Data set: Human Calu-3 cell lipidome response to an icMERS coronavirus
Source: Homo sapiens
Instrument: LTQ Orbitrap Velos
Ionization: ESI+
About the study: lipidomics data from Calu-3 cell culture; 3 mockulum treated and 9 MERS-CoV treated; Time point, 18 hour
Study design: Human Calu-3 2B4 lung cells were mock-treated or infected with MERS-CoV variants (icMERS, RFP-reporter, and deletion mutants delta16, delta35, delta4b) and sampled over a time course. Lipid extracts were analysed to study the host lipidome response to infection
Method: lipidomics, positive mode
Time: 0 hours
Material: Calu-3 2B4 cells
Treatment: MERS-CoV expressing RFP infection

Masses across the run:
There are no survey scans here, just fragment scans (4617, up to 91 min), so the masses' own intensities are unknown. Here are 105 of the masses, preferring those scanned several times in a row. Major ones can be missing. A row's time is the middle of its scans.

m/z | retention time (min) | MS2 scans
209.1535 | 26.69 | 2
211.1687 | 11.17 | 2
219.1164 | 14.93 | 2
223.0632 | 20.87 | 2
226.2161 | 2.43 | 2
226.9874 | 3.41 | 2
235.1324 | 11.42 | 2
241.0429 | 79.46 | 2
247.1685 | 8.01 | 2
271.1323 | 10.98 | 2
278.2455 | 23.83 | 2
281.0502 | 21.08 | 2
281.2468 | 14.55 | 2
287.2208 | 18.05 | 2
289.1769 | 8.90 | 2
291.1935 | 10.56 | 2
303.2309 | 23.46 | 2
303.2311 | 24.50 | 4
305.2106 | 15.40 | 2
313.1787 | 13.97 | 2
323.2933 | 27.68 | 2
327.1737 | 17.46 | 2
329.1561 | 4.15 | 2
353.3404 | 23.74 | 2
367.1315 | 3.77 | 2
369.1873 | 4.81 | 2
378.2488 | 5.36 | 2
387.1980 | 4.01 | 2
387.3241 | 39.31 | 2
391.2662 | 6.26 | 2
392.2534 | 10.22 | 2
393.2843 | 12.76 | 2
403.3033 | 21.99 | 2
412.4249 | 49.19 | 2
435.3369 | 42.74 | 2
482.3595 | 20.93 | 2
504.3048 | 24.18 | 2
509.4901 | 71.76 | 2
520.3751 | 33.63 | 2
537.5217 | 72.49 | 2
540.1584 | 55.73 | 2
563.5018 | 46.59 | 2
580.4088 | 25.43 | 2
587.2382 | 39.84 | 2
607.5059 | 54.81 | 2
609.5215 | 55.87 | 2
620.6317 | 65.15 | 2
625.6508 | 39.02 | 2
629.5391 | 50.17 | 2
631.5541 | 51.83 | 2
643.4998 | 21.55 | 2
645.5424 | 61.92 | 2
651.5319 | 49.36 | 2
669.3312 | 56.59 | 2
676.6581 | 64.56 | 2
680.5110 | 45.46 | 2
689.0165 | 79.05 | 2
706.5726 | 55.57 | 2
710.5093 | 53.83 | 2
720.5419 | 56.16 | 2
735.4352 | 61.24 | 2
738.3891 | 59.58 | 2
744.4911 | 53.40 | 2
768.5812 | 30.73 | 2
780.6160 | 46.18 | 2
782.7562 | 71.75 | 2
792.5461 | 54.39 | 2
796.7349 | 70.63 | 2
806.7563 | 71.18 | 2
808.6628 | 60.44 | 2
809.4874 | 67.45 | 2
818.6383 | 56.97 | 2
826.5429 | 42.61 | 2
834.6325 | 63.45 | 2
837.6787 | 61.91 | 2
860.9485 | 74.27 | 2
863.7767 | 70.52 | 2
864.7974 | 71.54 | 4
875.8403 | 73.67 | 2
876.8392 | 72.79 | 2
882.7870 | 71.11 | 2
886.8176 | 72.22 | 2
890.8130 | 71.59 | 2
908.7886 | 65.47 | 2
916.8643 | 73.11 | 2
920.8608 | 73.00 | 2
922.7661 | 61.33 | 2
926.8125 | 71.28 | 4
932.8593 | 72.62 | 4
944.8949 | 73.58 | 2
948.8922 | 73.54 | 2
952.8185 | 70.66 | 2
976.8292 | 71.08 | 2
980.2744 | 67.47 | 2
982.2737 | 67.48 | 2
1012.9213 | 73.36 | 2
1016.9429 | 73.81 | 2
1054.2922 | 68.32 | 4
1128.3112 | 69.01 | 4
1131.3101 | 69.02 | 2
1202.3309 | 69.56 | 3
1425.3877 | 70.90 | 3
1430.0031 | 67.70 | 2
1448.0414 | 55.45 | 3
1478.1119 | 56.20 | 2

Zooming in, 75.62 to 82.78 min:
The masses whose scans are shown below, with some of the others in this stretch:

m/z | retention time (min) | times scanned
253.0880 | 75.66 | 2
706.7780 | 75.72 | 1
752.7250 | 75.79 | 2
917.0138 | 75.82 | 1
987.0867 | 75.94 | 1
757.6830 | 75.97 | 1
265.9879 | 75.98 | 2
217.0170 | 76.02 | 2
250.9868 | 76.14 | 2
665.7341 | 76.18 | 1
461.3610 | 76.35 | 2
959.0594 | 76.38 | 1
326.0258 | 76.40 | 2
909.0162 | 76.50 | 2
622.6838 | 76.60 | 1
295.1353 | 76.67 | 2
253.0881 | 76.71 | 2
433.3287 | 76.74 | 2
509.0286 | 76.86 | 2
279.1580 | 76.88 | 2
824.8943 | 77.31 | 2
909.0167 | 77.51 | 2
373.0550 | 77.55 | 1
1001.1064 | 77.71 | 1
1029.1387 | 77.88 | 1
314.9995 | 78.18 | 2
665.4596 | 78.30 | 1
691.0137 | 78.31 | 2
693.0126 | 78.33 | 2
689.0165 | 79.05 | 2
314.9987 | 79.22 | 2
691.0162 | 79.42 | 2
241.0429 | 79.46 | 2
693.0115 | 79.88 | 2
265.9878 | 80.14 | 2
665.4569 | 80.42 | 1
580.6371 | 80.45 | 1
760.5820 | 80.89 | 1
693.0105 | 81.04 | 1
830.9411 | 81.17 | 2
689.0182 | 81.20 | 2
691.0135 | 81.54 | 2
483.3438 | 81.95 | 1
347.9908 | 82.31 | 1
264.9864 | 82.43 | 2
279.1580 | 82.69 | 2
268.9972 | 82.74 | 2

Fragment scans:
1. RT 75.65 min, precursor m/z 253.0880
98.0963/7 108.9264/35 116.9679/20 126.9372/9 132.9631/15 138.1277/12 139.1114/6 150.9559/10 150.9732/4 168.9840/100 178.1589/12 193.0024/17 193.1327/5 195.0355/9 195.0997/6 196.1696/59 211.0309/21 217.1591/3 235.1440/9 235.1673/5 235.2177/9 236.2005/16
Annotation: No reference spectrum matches. No confident formula.

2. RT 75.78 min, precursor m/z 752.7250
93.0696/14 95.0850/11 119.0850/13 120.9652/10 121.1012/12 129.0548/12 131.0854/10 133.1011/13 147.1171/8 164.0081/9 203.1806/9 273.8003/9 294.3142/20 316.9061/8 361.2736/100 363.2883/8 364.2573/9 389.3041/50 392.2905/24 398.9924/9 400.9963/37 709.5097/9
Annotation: Ion formula probably C51H94NO2+. A better scan would help confirm this.

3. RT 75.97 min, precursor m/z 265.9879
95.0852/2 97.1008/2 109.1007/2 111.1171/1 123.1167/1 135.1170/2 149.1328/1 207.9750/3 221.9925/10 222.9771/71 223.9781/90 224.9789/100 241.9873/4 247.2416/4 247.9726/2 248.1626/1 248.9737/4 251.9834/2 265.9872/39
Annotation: Likely inorganic or metal-containing ion.

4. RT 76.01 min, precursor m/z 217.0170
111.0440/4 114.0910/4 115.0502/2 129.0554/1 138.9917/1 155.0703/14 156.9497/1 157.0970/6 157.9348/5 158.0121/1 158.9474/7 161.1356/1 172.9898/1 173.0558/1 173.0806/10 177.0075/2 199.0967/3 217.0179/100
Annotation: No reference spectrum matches. No confident formula. Low-mass fragments fit 129.0554 C6H9O3+, 111.0440 C6H7O2+.

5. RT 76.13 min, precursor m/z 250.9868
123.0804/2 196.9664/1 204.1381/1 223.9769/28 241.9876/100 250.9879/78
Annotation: Likely inorganic or metal-containing ion.

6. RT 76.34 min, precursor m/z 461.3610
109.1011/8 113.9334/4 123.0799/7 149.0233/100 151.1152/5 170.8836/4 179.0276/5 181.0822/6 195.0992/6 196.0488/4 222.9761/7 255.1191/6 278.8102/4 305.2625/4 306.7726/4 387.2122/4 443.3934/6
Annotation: Ion formula probably C29H49O4+. A better scan would help confirm this.
Peaks:
  149.0233 C8H5O3+
  123.0799 C8H11O+
  109.1011 C8H13+

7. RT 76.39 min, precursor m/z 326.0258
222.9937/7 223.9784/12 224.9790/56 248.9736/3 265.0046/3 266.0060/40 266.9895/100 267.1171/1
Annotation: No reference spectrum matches. Candidate ion formulas, none certain: C12H12N3O4S2+ 0.28. Precursor loses C2H4O2 to 266.0060.

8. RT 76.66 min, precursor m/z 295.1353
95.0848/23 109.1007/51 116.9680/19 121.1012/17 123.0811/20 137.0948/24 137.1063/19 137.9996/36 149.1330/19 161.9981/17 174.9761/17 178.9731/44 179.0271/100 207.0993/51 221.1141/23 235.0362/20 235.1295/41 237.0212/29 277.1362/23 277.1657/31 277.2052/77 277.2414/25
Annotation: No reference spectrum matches. No confident formula. Low-mass fragments fit 149.1330 C11H17+, 123.0811 C8H11O+, 121.1012 C9H13+, 109.1007 C8H13+, 95.0848 C7H11+.

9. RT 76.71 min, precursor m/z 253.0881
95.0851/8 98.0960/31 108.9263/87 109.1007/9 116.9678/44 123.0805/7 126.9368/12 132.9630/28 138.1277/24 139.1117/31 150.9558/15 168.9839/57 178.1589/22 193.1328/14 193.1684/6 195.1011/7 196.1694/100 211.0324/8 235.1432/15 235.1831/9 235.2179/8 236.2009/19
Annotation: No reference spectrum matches. No confident formula. Low-mass fragments fit 139.1117 C9H15O+, 123.0805 C8H11O+, 109.1007 C8H13+, 95.0851 C7H11+.

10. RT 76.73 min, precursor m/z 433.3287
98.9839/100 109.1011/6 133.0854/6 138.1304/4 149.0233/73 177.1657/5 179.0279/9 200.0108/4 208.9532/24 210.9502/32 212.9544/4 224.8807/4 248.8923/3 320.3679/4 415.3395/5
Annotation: Ion formula probably C27H45O4+.

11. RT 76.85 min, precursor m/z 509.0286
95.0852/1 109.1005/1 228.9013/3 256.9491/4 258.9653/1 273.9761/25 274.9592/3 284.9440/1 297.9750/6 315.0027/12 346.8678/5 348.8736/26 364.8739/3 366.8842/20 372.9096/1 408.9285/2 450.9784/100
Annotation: Likely inorganic or metal-containing ion.

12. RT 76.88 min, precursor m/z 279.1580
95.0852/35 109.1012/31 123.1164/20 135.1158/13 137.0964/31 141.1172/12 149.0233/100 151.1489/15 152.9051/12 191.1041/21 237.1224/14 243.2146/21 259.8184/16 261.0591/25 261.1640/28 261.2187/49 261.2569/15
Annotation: Ion C16H23O4+, likely [M+H]+ of C16H22O4; structure open. Likely class: Benzene and substituted derivatives.
Candidates for C16H22O4 [M+H]+, with the chance of each:
  Dibutyl phthalate, CCCCOC(=O)c1ccccc1C(=O)OCCCC: 0.09
  Octyl hydrogen phthalate, CCCCCCCCOC(=O)c1ccccc1C(=O)O: 0.04
  not listed: 0.87
Peaks:
  151.1489 C11H19+
  149.0233 C8H5O3+
  137.0964 C9H13O+
  123.1164 C9H15+
  109.1012 C8H13+
  95.0852 C7H11+

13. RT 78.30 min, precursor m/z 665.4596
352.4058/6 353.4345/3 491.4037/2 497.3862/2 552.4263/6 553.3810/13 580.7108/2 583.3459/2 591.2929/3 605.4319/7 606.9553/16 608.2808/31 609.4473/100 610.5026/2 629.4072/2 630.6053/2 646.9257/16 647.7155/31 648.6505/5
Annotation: Ion formula probably C42H64O4P+. What was isolated is the M+2 isotope of that ion.

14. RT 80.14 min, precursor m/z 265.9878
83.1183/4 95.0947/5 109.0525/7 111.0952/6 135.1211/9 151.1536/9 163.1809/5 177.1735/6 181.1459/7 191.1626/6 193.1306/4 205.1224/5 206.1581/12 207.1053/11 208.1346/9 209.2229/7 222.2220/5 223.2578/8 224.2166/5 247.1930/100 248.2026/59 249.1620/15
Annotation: Likely inorganic or metal-containing ion. A better scan would help confirm this.

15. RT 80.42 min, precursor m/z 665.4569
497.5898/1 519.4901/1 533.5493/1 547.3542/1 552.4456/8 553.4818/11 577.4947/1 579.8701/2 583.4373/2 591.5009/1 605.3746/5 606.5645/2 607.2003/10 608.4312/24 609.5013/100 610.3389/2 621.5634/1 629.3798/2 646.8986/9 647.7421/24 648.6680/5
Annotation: Ion formula probably C42H64O4P+. What was isolated is the M+2 isotope of that ion.

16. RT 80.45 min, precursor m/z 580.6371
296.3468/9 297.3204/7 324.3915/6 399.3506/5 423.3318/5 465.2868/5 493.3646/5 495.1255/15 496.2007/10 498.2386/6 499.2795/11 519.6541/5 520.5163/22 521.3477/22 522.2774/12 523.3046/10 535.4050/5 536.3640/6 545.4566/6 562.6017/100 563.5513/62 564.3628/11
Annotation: Ion formula probably C39H82NO+.

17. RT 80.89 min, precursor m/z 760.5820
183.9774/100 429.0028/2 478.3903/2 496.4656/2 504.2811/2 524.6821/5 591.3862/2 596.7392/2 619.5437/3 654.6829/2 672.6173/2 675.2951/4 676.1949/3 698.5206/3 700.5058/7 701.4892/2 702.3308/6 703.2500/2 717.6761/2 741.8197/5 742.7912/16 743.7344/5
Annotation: The ion is C42H83NO8P+. Likely class: Glycerophospholipids.

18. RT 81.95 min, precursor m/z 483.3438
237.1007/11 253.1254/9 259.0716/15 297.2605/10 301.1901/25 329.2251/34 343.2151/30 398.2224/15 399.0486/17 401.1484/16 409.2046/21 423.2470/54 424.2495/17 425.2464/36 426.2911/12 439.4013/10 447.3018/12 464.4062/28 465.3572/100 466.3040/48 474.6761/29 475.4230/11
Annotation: Ion formula probably C29H48NaO4+. Another ion of the same compound would help confirm this.

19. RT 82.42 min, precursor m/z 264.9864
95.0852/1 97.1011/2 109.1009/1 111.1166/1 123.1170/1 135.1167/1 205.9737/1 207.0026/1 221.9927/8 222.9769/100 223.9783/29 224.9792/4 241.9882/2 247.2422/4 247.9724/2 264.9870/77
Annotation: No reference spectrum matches. Candidate ion formulas, none certain: C4H11O9P2+ 0.10. Precursor loses C2H2O to 222.9769.

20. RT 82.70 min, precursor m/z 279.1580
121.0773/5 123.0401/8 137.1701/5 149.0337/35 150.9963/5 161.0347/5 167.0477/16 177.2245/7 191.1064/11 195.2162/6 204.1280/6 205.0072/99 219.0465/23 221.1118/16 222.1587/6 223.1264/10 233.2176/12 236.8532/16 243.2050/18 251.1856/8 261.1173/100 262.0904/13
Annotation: The ion is C16H23O4+. A better scan would help confirm this. Much of the strong signal is not assigned to this ion.

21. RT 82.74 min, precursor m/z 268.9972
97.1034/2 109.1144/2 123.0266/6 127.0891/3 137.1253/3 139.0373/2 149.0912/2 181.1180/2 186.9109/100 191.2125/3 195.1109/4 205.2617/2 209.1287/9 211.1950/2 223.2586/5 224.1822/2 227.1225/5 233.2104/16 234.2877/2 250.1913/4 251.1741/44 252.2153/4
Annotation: Probably not a sample metabolite as such: salt cluster ion, C6H9O6Na4+. A better scan would help confirm this.

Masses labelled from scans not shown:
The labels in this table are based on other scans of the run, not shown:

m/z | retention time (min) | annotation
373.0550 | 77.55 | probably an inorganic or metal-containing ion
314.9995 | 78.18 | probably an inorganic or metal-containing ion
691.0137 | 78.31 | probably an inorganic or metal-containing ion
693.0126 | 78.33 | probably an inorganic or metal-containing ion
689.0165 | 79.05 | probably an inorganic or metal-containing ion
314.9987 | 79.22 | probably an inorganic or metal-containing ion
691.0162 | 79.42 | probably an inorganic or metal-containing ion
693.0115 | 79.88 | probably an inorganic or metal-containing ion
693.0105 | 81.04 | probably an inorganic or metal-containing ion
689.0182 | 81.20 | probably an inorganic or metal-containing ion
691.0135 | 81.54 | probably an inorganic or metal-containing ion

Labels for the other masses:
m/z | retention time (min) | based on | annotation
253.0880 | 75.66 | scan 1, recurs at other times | no label (perhaps background, or a peak's tail)
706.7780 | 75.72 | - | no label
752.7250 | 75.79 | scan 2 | tentatively C51H94NO2+
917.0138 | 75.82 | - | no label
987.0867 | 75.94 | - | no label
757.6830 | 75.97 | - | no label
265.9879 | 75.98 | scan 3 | probably an inorganic or metal-containing ion
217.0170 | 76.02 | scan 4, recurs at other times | no label (perhaps background, or a peak's tail)
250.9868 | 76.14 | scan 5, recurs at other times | probably an inorganic or metal-containing ion (perhaps background, or a peak's tail)
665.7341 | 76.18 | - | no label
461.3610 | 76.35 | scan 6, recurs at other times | tentatively C29H49O4+ (perhaps background, or a peak's tail)
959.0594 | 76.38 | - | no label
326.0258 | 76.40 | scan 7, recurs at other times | no label (perhaps background, or a peak's tail)
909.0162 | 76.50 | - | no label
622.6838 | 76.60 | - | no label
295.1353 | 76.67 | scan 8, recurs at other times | no label (perhaps background, or a peak's tail)
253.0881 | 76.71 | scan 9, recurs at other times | no label (perhaps background, or a peak's tail)
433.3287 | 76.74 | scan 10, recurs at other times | tentatively C27H45O4+ (perhaps background, or a peak's tail)
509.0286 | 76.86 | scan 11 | probably an inorganic or metal-containing ion
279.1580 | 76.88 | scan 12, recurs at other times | probably C16H22O4 [M+H]+ (perhaps background, or a peak's tail)
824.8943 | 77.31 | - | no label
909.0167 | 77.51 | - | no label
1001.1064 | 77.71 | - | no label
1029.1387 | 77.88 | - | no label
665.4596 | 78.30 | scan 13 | perhaps an isotope peak of C42H64O4P+
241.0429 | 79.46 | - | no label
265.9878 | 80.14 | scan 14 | probably an inorganic or metal-containing ion
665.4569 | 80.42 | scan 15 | perhaps an isotope peak of C42H64O4P+
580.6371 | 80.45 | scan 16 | tentatively C39H82NO+
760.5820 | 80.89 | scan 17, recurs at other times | C42H83NO8P+ (perhaps background, or a peak's tail)
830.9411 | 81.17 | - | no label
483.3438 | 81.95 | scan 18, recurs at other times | tentatively C29H48NaO4+ (perhaps background, or a peak's tail)
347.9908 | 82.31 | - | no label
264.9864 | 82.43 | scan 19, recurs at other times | no label (perhaps background, or a peak's tail)
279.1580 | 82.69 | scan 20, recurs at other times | probably C16H23O4+ (the spectrum may be mixed) (perhaps background, or a peak's tail)
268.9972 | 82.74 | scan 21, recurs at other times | probably a salt cluster ion (perhaps background, or a peak's tail)